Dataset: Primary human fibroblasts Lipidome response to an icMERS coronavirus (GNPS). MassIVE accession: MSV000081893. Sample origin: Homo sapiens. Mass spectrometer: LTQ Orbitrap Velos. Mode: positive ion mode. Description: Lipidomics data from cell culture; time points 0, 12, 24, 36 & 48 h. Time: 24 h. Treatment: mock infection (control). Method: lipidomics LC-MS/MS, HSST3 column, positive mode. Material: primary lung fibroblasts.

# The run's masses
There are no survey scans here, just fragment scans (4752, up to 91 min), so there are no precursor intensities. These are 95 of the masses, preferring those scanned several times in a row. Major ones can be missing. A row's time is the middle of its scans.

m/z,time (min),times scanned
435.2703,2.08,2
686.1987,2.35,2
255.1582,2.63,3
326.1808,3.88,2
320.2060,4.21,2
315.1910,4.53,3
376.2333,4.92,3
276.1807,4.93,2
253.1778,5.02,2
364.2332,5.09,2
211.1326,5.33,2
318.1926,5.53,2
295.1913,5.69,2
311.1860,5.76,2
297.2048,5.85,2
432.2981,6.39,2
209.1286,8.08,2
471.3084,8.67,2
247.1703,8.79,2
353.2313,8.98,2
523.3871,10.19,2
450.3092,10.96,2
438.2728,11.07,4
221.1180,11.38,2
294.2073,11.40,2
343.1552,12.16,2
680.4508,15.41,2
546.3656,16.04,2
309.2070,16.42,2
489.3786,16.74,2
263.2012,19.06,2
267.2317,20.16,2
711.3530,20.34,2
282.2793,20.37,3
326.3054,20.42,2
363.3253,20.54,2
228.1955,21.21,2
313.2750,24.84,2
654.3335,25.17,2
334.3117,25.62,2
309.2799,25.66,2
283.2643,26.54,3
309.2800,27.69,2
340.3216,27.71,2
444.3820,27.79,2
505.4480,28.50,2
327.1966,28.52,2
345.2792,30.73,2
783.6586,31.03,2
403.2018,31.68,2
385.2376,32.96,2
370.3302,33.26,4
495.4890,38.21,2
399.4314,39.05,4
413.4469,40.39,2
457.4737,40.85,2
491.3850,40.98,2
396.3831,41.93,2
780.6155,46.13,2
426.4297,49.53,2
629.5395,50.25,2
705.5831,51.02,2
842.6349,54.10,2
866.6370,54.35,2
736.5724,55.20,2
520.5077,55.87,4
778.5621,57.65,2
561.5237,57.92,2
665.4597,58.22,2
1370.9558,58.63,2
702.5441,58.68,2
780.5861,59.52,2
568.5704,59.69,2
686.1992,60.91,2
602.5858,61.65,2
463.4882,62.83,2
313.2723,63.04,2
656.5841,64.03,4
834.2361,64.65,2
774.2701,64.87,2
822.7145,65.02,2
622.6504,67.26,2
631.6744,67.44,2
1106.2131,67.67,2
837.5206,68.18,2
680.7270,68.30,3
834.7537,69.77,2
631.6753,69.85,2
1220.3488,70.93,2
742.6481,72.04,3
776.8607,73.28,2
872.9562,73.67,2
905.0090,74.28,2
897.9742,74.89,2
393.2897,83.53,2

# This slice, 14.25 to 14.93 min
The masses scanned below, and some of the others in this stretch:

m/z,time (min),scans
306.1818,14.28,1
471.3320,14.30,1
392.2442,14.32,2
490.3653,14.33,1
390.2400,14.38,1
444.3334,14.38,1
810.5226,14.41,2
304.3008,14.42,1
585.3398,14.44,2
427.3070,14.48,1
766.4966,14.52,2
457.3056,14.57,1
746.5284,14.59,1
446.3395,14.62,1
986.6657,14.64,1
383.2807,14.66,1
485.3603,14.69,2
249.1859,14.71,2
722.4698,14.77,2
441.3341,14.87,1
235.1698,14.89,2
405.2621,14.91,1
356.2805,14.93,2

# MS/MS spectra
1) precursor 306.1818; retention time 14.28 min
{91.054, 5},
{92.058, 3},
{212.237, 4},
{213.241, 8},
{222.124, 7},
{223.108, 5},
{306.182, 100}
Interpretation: Best ion formula, uncertain: C16H24N3O3+. This scan alone may not settle the call. Estimated probability 0.69.
Annotated peaks:
306.182 C16H24N3O3+ precursor
223.108 C11H15N2O3+ (C5H9N lost)
222.124 C11H16N3O2+ (C5H8O lost)
91.054 C7H7+

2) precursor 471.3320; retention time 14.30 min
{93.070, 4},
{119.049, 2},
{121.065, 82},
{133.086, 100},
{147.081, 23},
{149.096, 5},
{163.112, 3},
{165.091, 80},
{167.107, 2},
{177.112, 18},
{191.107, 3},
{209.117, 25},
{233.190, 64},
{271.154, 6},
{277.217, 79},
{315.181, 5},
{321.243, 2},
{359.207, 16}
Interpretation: Tentatively CC(C)(C)CC(C)(C)c1ccc(OCCOCCOCCOCCOCCOCCO)cc1 or a related isomer (C26H46O7, [M+H]+). Estimated probability 0.52. Class: Benzene and substituted derivatives.
Annotated peaks:
359.207 C18H31O7+
315.181 C16H27O6+
277.217 C18H29O2+
271.154 C14H23O5+
233.190 C16H25O+
209.117 C12H17O3+
165.091 C10H13O2+
149.096 C10H13O+
147.081 C10H11O+
121.065 C8H9O+
93.070 C7H9+
Candidates for C26H46O7 [M+H]+, with the chance of each:
CC(C)(C)CC(C)(C)c1ccc(OCCOCCOCCOCCOCCOCCO)cc1, p=0.48
not listed, p=0.52

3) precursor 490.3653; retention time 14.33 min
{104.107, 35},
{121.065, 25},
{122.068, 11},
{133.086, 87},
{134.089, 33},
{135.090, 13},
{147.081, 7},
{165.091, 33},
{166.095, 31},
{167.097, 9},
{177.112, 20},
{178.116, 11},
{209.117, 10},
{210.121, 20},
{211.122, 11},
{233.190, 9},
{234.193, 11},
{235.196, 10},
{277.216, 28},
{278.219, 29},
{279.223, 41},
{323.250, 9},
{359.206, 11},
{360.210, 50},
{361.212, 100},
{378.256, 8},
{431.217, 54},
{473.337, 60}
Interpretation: Neutral losses: NH3 to 473.337. Fragments with one fitting formula: 104.107 C5H14NO+. Often a marker: 104.107 (choline); isomers are possible.

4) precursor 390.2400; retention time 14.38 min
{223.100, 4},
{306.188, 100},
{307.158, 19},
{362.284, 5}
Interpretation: Candidate ion formulas, none certain: C26H32NO2+, score 0.10.

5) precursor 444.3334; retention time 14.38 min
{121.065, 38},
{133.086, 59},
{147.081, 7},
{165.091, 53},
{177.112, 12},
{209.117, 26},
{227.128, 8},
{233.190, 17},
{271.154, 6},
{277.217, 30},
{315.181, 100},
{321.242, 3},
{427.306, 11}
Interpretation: [M+NH4]+ of C24H42O6; best candidate, uncertain: CC(C)(C)CC(C)(C)c1ccc(OCCOCCOCCOCCOCCO)cc1. Estimated probability 0.58. Class: Benzene and substituted derivatives.
Annotated peaks:
427.306 C24H43O6+ (NH3 lost)
315.181 C16H27O6+
271.154 C14H23O5+
233.190 C16H25O+
227.128 C12H19O4+
209.117 C12H17O3+
165.091 C10H13O2+
147.081 C10H11O+
121.065 C8H9O+
Candidates for C24H42O6 [M+NH4]+, with the chance of each:
CC(C)(C)CC(C)(C)c1ccc(OCCOCCOCCOCCOCCO)cc1, p=0.58
CCCCCC(C)(C)c1ccc(OCCOCCOCCOCCOCCO)cc1, p=0.04
not listed, p=0.38

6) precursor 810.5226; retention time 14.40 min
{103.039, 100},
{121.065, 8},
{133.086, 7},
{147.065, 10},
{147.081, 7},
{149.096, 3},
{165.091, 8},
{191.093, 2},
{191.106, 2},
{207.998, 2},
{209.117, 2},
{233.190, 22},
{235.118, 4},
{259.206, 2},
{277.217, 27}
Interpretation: Likely formula C40H72O15 ([M+NH4]+, ion C40H76NO15+). Estimated probability 0.98.
Annotated peaks:
277.217 C18H29O2+
235.118 C10H19O6+
233.190 C16H25O+
165.091 C10H13O2+
147.081 C10H11O+
147.065 C6H11O4+
133.086 C6H13O3+
121.065 C8H9O+
103.039 C4H7O3+
Candidates for C40H72O15 [M+NH4]+, with the chance of each:
CCCCCCCCc1ccc(OCCOCCOCCOCCOCCOCCOCCOCCOCCOCCOCCOCCOCC(=O)O)cc1, p=0.25
CC(C)(C)CC(C)(C)c1ccc(OCCOCCOCCOCCOCCOCCOCCOCCOCCOCCOCCOCCOCC(=O)O)cc1 (in silico), p=0.13
not listed, p=0.62

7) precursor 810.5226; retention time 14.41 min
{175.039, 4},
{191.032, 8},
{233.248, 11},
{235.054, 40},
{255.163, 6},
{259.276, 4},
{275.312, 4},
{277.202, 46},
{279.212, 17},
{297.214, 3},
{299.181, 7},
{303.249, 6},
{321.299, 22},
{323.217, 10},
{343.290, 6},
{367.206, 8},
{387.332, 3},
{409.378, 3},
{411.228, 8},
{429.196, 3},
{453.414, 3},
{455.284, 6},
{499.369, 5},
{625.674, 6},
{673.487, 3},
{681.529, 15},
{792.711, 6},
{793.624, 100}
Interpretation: Composition C40H76NO15+; not identified further. This scan alone may not settle the call. Some main peaks are unassigned, so the spectrum may be mixed.

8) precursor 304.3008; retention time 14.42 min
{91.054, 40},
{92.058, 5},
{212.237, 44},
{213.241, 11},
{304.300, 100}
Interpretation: Tentatively Benzododecinium, CCCCCCCCCCCC[N+](C)(C)Cc1ccccc1 or a related isomer (C21H38N, [M]+). Estimated probability 0.62. Class: Benzene and substituted derivatives.
Annotated peaks:
304.300 C21H38N+ precursor
212.237 C14H30N+ (C7H8 lost)
91.054 C7H7+

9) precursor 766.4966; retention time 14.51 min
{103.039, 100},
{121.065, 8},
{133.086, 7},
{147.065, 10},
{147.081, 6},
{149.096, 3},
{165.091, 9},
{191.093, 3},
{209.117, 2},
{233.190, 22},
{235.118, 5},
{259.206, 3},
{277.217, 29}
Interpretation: Tentatively CCCCCCCCc1ccc(OCCOCCOCCOCCOCCOCCOCCOCCOCCOCCOCCOCC(=O)O)cc1 or a related isomer (C38H68O14, [M+NH4]+). Estimated probability 0.51.
Annotated peaks:
277.217 C18H29O2+
235.118 C10H19O6+
233.190 C16H25O+
165.091 C10H13O2+
147.081 C10H11O+
147.065 C6H11O4+
133.086 C6H13O3+
121.065 C8H9O+
103.039 C4H7O3+
Candidates for C38H68O14 [M+NH4]+, with the chance of each:
CCCCCCCCc1ccc(OCCOCCOCCOCCOCCOCCOCCOCCOCCOCCOCCOCC(=O)O)cc1, p=0.20
CC(C)(C)CC(C)(C)c1ccc(OCCOCCOCCOCCOCCOCCOCCOCCOCCOCCOCCOCC(=O)O)cc1 (in silico), p=0.13
not listed, p=0.67

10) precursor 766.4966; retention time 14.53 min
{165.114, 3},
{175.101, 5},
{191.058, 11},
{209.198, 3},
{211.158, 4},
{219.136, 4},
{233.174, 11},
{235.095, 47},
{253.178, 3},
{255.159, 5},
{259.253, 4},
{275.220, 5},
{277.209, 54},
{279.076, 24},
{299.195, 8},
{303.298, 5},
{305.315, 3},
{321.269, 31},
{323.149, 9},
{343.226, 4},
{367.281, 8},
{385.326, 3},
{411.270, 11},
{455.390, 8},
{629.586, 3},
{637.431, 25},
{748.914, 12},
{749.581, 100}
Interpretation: Composition C38H72NO14+; not identified further. This scan alone may not settle the call. Some main peaks are unassigned, so the spectrum may be mixed.

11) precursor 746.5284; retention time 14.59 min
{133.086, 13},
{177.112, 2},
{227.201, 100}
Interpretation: Tentatively CCCCCCCCCCCC(=O)OCCOCCOCCOCCOCCOCCOCCOCCOCCOCCOCCOCCO or a related isomer (C36H72O14, [M+NH4]+). Estimated probability 0.51. Class: Fatty Acyls.
Annotated peaks:
227.201 C14H27O2+
133.086 C6H13O3+
Candidates for C36H72O14 [M+NH4]+, with the chance of each:
CCCCCCCCCCCC(=O)OCCOCCOCCOCCOCCOCCOCCOCCOCCOCCOCCOCCO, p=0.40
not listed, p=0.60

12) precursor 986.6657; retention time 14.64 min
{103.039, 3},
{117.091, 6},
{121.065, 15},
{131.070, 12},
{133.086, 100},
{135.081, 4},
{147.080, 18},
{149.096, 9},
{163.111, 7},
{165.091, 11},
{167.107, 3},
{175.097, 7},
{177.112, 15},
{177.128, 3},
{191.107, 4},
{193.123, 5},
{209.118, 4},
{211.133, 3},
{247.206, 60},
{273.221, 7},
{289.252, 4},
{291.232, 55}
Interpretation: Tentatively CCCCCCCCCc1ccc(OCCOCCOCCOCCOCCOCCOCCOCCOCCOCCOCCOCCOCCOCCOCCOCCOCCO)cc1 or a related isomer (C49H92O18, [M+NH4]+). Estimated probability 0.51.
Annotated peaks:
291.232 C19H31O2+
289.252 C20H33O+
273.221 C19H29O+
247.206 C17H27O+
209.118 C12H17O3+
193.123 C12H17O2+
191.107 C12H15O2+
177.112 C8H17O4+
175.097 C8H15O4+
165.091 C10H13O2+
163.111 C11H15O+
149.096 C10H13O+
147.080 C10H11O+
135.081 C9H11O+
133.086 C6H13O3+
131.070 C6H11O3+
121.065 C8H9O+
117.091 C6H13O2+
Candidates for C49H92O18 [M+NH4]+, with the chance of each:
CCCCCCCCCc1ccc(OCCOCCOCCOCCOCCOCCOCCOCCOCCOCCOCCOCCOCCOCCOCCOCCOCCO)cc1, p=0.36
not listed, p=0.64

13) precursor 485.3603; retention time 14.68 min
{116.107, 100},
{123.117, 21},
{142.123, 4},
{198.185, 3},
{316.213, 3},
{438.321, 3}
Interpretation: Fragments with one fitting formula: 123.117 C9H15+. Candidate ion formulas, none certain: C26H49N2O6+, score 0.14.

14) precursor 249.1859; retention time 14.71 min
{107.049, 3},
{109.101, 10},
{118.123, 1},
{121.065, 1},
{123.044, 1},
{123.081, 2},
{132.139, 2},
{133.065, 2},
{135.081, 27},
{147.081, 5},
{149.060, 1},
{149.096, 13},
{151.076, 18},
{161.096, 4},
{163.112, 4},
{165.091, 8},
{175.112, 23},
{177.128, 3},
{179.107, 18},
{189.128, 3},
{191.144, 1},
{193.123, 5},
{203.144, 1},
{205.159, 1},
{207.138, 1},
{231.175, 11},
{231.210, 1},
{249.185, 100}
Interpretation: Likely formula C16H24O2 ([M+H]+, ion C16H25O2+). Estimated probability 0.97.
Annotated peaks:
249.185 C16H25O2+ precursor
231.175 C16H23O+ (H2O lost)
207.138 C13H19O2+ (C3H6 lost)
205.159 C14H21O+ (C2H4O lost)
193.123 C12H17O2+ (C4H8 lost)
191.144 C13H19O+ (C3H6O lost)
189.128 C13H17O+ (C3H8O lost)
179.107 C11H15O2+ (C5H10 lost)
177.128 C12H17O+ (C4H8O lost)
175.112 C12H15O+ (C4H10O lost)
165.091 C10H13O2+ (C6H12 lost)
163.112 C11H15O+ (C5H10O lost)
161.096 C11H13O+ (C5H12O lost)
151.076 C9H11O2+ (C7H14 lost)
149.096 C10H13O+
149.060 C9H9O2+
147.081 C10H11O+
135.081 C9H11O+
133.065 C9H9O+
123.081 C8H11O+
123.044 C7H7O2+
109.101 C8H13+
107.049 C7H7O+

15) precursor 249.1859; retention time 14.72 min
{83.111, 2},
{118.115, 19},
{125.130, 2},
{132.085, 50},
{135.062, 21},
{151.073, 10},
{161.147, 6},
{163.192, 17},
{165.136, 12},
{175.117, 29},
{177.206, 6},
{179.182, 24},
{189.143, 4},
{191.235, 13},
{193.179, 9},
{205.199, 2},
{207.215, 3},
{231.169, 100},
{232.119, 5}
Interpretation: Composition C16H25O2+; not identified further. This scan alone may not settle the call. Some main peaks are unassigned, so the spectrum may be mixed.

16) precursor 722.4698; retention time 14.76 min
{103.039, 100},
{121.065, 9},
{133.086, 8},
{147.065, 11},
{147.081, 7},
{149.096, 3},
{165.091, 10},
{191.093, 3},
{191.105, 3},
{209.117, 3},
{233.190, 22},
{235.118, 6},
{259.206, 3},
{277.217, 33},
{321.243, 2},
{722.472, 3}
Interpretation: Tentatively CCCCCCCCc1ccc(OCCOCCOCCOCCOCCOCCOCCOCCOCCOCCOCC(=O)O)cc1 or a related isomer (C36H64O13, [M+NH4]+). Estimated probability 0.51.
Annotated peaks:
722.472 C36H68NO13+ precursor
277.217 C18H29O2+
235.118 C10H19O6+
233.190 C16H25O+
165.091 C10H13O2+
147.081 C10H11O+
147.065 C6H11O4+
133.086 C6H13O3+
121.065 C8H9O+
103.039 C4H7O3+

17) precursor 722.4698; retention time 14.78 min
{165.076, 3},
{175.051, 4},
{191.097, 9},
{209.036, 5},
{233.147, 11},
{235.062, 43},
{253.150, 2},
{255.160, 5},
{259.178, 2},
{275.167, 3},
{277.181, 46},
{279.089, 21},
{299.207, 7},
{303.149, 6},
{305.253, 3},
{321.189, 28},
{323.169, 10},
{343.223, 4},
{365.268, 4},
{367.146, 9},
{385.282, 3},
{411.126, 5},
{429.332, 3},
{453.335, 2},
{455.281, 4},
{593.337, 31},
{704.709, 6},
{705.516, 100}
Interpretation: Composition C36H68NO13+; not identified further. This scan alone may not settle the call. Estimated probability 0.93.
Annotated peaks:
323.169 C14H27O8+
321.189 C15H29O7+
279.089 C14H15O6+
277.181 C17H25O3+
255.160 C14H23O4+
235.062 C12H11O5+

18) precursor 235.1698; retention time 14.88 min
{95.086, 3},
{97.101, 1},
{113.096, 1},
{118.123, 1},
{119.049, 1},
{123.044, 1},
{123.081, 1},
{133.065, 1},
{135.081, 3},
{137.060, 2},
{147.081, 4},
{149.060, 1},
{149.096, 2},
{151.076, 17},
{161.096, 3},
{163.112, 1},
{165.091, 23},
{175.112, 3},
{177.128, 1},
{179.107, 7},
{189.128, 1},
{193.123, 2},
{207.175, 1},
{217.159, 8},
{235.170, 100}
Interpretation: Likely formula C15H22O2 ([M+H]+, ion C15H23O2+). Estimated probability 0.98. Class: Organooxygen compounds.
Annotated peaks:
235.170 C15H23O2+ precursor
217.159 C15H21O+ (H2O lost)
193.123 C12H17O2+ (C3H6 lost)
189.128 C13H17O+ (C2H6O lost)
179.107 C11H15O2+ (C4H8 lost)
177.128 C12H17O+ (C3H6O lost)
175.112 C12H15O+ (C3H8O lost)
165.091 C10H13O2+ (C5H10 lost)
161.096 C11H13O+ (C4H10O lost)
151.076 C9H11O2+ (C6H12 lost)
149.096 C10H13O+ (C5H10O lost)
147.081 C10H11O+ (C5H12O lost)
137.060 C8H9O2+ (C7H14 lost)
135.081 C9H11O+
133.065 C9H9O+
123.044 C7H7O2+
95.086 C7H11+

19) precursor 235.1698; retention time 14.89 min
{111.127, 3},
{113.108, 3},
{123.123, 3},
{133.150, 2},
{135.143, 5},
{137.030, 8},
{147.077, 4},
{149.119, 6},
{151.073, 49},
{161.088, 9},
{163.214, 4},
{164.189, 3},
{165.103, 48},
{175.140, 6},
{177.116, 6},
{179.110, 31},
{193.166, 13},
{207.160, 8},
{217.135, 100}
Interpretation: Composition C15H23O2+; not identified further. This scan alone may not settle the call. Some main peaks are unassigned, so the spectrum may be mixed.

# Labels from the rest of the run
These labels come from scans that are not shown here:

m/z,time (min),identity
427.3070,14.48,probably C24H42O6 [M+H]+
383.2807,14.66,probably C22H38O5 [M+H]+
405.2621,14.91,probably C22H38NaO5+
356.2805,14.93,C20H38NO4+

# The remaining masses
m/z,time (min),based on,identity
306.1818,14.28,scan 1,tentatively C16H24N3O3+
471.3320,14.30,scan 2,"tentatively CC(C)(C)CC(C)(C)c1ccc(OCCOCCOCCOCCOCCOCCO)cc1 or an isomer, C26H46O7 [M+H]+, usually a lab contaminant"
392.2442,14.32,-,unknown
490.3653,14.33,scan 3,unknown
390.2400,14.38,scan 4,unknown
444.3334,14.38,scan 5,"tentatively CC(C)(C)CC(C)(C)c1ccc(OCCOCCOCCOCCOCCO)cc1, C24H42O6 [M+NH4]+, usually a lab contaminant"
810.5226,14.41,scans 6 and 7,"probably C40H72O15 [M+NH4]+, in a PEG-type series, so probably a contaminant"
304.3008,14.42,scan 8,"tentatively Benzododecinium or an isomer, C21H38N [M]+, usually a lab contaminant"
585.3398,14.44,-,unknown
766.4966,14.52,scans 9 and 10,"tentatively CCCCCCCCc1ccc(OCCOCCOCCOCCOCCOCCOCCOCCOCCOCCOCCOCC(=O)O)cc1 or an isomer, C38H68O14 [M+NH4]+, usually a lab contaminant"
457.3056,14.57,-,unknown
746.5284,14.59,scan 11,"tentatively CCCCCCCCCCCC(=O)OCCOCCOCCOCCOCCOCCOCCOCCOCCOCCOCCOCCO or an isomer, C36H72O14 [M+NH4]+, usually a lab contaminant"
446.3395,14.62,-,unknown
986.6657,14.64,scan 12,"tentatively CCCCCCCCCc1ccc(OCCOCCOCCOCCOCCOCCOCCOCCOCCOCCOCCOCCOCCOCCOCCOCCOCCO)cc1 or an isomer, C49H92O18 [M+NH4]+, usually a lab contaminant"
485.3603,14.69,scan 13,unknown
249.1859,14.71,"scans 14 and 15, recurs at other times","probably C16H24O2 [M+H]+ (perhaps background, or a peak's tail)"
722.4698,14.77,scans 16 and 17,"tentatively CCCCCCCCc1ccc(OCCOCCOCCOCCOCCOCCOCCOCCOCCOCCOCC(=O)O)cc1 or an isomer, C36H64O13 [M+NH4]+, usually a lab contaminant"
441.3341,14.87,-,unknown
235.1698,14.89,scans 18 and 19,probably C15H22O2 [M+H]+